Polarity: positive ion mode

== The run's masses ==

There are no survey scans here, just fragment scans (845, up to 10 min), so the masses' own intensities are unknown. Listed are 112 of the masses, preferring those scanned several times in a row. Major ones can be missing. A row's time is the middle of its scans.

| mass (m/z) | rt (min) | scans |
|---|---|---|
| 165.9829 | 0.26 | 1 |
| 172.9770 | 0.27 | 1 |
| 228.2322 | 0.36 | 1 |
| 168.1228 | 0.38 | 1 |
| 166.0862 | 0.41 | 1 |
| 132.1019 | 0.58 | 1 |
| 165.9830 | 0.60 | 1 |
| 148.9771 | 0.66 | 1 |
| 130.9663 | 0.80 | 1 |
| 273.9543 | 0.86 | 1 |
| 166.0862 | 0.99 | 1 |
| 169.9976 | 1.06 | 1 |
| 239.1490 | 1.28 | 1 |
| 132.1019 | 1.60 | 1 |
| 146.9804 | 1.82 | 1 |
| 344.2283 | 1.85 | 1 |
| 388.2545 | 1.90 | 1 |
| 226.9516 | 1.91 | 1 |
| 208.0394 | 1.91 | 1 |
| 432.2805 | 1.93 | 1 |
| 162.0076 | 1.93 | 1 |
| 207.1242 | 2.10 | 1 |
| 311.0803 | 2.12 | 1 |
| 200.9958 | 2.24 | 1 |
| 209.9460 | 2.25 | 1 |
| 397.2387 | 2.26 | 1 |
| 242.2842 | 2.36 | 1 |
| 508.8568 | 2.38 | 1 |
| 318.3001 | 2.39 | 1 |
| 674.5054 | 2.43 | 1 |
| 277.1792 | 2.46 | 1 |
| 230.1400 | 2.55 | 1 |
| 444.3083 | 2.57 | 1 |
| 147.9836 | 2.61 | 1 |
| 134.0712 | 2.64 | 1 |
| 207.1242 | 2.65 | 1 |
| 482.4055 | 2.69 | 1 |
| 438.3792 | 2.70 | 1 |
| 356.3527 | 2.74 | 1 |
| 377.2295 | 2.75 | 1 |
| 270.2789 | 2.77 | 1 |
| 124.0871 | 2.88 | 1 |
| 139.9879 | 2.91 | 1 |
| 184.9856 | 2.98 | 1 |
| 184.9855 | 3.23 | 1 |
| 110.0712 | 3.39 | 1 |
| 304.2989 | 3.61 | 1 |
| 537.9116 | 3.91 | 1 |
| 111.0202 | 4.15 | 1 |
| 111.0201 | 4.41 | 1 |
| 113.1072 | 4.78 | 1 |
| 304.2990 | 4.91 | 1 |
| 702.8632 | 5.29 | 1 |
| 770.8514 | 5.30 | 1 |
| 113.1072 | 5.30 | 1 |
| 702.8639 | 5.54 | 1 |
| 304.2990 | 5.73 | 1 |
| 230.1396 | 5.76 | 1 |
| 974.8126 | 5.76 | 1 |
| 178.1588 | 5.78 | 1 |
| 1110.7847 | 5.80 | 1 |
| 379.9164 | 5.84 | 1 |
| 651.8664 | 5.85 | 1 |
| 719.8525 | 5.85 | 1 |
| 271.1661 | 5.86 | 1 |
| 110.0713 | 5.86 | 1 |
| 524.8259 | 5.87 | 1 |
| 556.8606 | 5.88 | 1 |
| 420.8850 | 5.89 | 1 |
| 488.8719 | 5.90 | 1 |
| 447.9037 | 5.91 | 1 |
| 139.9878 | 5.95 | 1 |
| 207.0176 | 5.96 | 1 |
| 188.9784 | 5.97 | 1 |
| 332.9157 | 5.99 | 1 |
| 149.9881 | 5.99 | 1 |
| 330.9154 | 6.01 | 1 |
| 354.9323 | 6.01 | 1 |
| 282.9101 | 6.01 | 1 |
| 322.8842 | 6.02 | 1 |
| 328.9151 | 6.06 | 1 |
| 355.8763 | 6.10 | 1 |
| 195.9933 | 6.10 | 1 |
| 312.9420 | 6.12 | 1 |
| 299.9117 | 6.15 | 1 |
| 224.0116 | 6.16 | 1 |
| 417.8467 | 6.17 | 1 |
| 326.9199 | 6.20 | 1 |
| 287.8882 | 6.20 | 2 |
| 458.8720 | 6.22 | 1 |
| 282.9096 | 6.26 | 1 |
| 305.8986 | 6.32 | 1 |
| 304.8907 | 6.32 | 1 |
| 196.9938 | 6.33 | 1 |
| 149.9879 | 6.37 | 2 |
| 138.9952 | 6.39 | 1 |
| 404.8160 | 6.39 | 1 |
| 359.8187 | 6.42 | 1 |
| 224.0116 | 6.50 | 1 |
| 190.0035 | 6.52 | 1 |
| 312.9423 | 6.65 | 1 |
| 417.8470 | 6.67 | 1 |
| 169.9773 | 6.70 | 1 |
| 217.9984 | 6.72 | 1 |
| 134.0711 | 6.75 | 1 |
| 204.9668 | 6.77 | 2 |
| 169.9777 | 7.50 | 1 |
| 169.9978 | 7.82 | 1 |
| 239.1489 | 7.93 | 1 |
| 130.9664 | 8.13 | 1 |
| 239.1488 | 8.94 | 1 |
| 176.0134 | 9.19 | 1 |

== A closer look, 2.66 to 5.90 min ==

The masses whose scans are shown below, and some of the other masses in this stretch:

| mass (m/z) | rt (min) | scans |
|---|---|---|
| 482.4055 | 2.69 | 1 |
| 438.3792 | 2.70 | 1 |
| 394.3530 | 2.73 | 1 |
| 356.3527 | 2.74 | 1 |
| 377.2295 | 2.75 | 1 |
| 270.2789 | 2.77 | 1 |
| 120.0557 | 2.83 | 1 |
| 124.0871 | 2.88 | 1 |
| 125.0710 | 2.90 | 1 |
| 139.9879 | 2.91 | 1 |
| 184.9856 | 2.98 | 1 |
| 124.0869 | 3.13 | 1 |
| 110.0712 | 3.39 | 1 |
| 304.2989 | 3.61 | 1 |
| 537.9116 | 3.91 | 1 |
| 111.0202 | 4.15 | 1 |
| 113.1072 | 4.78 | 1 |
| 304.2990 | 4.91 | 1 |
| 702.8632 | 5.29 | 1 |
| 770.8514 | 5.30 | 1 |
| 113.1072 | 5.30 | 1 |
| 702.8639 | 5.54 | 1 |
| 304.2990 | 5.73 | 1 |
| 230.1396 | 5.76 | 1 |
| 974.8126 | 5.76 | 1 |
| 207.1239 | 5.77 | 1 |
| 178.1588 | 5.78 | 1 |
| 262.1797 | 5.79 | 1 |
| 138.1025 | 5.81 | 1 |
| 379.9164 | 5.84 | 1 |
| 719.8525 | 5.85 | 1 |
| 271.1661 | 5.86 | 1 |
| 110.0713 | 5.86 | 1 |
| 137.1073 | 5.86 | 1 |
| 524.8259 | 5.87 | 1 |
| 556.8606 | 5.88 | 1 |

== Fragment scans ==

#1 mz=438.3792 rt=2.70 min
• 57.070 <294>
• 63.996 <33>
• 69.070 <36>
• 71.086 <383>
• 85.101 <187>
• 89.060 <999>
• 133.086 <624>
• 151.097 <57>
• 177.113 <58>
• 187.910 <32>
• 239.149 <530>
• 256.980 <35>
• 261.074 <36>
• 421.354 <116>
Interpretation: C23H52NO6+; most likely C23H48O6 as [M+NH4]+. No structure assigned. Likely class: Organooxygen compounds.
Peaks:
  421.354 C23H49O6+
  239.149 C10H23O6+
  151.097 C6H15O4+
  85.101 C6H13+
  71.086 C5H11+
  57.070 C4H9+

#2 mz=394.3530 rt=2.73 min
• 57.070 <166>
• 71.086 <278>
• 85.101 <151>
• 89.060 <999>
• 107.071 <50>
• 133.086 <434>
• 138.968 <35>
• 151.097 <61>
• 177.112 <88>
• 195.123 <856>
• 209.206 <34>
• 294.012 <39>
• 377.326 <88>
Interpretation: C21H48NO5+; most likely C21H44O5 as [M+NH4]+. No structure assigned.
Peaks:
  377.326 C21H45O5+
  195.123 C8H19O5+
  151.097 C6H15O4+
  107.071 C4H11O3+
  85.101 C6H13+
  71.086 C5H11+
  57.070 C4H9+

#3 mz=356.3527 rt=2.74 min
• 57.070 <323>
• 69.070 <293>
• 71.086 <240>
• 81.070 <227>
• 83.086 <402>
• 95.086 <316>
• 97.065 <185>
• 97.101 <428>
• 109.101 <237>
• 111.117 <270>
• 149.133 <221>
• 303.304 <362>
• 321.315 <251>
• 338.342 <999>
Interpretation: Composition C22H46NO2+; not identified further. Likely class: Fatty Acyls.
Peaks:
  338.342 C22H44NO+
  321.315 C22H41O+
  303.304 C22H39+
  149.133 C11H17+
  111.117 C8H15+
  109.101 C8H13+
  97.101 C7H13+
  97.065 C6H9O+
  95.086 C7H11+
  83.086 C6H11+
  81.070 C6H9+
  71.086 C5H11+
  69.070 C5H9+
  57.070 C4H9+

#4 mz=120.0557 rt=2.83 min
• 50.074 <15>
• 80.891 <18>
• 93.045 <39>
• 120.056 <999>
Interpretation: C6H6N3+; most likely C6H5N3 as [M+H]+. No structure assigned.
Peaks:
  120.056 precursor
  93.045 C5H5N2+

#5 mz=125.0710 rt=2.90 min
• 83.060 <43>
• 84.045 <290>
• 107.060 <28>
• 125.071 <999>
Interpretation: Composition C6H9N2O+; not identified further.
Peaks:
  125.071 precursor
  107.060 C6H7N2+
  84.045 C4H6NO+
  83.060 C4H7N2+

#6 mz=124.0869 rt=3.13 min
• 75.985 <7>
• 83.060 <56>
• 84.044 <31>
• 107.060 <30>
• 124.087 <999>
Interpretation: Composition C6H10N3+; not identified further. Likely class: Diazines.
Peaks:
  124.087 precursor
  107.060 C6H7N2+
  83.060 C4H7N2+

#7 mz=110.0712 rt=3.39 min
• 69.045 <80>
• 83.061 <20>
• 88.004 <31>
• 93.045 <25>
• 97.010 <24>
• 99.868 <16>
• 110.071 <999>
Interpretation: Composition C5H8N3+; not identified further.
Peaks:
  110.071 precursor
  93.045 C5H5N2+
  83.061 C4H7N2+
  69.045 C3H5N2+

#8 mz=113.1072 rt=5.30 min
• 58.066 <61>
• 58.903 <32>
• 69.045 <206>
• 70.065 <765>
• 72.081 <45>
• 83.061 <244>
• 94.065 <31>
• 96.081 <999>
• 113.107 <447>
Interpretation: C6H13N2+; most likely C6H12N2 as [M+H]+. No structure assigned.
Peaks:
  113.107 precursor
  96.081 C6H10N+
  83.061 C4H7N2+
  72.081 C4H10N+
  70.065 C4H8N+
  69.045 C3H5N2+
  58.066 C3H8N+
Structure candidates for C6H12N2 [M+H]+, most likely first:
  2,4,5-trimethyl-2,3-dihydro-1H-imidazole, CC1=C(C)NC(C)N1 0.06
  5,6-dimethyl-1,2,3,6-tetrahydropyrazine, CC1=NCCNC1C 0.06
  other 0.88

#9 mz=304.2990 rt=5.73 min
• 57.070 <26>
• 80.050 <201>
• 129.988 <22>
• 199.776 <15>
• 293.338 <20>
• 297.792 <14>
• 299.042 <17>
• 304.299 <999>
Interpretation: Composition C21H38N+; not identified further.
Peaks:
  304.299 precursor
  80.050 C5H6N+
  57.070 C4H9+

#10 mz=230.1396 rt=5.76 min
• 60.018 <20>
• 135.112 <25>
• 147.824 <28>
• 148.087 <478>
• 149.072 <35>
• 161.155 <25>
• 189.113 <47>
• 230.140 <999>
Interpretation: C12H16N5+; most likely C12H15N5 as [M+H]+. No structure assigned.
Peaks:
  230.140 precursor
  189.113 C10H13N4+
  148.087 C8H10N3+
Structure candidates for C12H15N5 [M+H]+, most likely first:
  Cc1cc(Nc2cc(C)nc(C)n2)nc(C)n1 0.32
  other 0.68

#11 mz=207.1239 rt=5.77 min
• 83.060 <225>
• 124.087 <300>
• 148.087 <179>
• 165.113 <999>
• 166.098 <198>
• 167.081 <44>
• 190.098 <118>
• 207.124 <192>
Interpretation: Composition C10H15N4O+; not identified further.
Peaks:
  207.124 precursor
  190.098 C10H12N3O+
  166.098 C8H12N3O+
  165.113 C8H13N4+
  148.087 C8H10N3+
  124.087 C6H10N3+
  83.060 C4H7N2+

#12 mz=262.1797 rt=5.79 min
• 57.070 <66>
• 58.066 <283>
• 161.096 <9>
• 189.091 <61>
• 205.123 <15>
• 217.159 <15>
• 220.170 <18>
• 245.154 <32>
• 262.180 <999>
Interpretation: Composition C16H24NO2+; not identified further.
Peaks:
  262.180 precursor
  245.154 C16H21O2+
  220.170 C14H22NO+
  217.159 C15H21O+
  205.123 C13H17O2+
  189.091 C12H13O2+
  58.066 C3H8N+
  57.070 C4H9+

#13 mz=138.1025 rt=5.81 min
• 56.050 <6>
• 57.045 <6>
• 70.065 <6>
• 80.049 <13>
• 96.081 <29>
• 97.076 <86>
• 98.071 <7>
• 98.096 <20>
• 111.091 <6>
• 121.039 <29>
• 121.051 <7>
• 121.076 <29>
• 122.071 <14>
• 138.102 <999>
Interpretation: Composition C7H12N3+; not identified further.
Peaks:
  138.102 precursor
  122.071 C6H8N3+
  121.076 C7H9N2+
  111.091 C6H11N2+
  98.096 C6H12N+
  98.071 C4H8N3+
  97.076 C5H9N2+
  96.081 C6H10N+
  80.049 C5H6N+
  70.065 C4H8N+
  57.045 C2H5N2+
  56.050 C3H6N+

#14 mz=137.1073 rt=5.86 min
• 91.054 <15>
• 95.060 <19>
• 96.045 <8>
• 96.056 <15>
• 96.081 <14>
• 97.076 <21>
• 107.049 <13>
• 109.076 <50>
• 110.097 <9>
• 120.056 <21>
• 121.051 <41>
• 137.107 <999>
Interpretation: Composition C8H13N2+; not identified further.
Peaks:
  137.107 precursor
  110.097 C7H12N+
  109.076 C6H9N2+
  97.076 C5H9N2+
  96.081 C6H10N+
  95.060 C5H7N2+
  91.054 C7H7+

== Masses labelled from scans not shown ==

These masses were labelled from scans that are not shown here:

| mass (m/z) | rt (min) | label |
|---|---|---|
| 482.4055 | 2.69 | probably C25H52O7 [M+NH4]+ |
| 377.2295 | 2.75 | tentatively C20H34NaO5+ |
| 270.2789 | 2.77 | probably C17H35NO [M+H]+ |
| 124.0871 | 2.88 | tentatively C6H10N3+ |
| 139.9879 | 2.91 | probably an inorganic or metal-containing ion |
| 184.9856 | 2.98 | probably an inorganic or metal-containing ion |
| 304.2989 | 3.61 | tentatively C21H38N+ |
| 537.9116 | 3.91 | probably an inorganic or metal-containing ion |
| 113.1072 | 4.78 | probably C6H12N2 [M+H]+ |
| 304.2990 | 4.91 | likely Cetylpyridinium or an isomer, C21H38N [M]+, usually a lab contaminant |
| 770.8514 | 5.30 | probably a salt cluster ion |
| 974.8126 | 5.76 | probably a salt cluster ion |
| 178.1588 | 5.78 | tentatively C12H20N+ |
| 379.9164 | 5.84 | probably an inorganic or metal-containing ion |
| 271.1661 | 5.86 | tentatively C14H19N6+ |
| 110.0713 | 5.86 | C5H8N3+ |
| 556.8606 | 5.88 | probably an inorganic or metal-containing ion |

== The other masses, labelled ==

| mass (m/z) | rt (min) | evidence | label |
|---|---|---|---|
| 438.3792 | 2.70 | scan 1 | probably C23H48O6 [M+NH4]+ |
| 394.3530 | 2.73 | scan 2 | probably C21H44O5 [M+NH4]+ |
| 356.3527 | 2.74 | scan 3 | C22H46NO2+ |
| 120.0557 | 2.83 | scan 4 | probably C6H5N3 [M+H]+ |
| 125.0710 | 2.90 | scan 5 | C6H9N2O+ |
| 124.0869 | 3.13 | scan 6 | C6H10N3+ |
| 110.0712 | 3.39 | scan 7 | C5H8N3+ |
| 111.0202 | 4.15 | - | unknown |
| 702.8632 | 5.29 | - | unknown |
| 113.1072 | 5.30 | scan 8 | probably C6H12N2 [M+H]+ |
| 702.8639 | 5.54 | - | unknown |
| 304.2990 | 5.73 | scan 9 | C21H38N+ |
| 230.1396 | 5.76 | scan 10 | probably C12H15N5 [M+H]+ |
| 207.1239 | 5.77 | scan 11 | C10H15N4O+ |
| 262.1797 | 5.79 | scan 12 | C16H24NO2+ |
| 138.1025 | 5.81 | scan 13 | C7H12N3+ |
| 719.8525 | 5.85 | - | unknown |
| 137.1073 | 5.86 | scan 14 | C8H13N2+ |
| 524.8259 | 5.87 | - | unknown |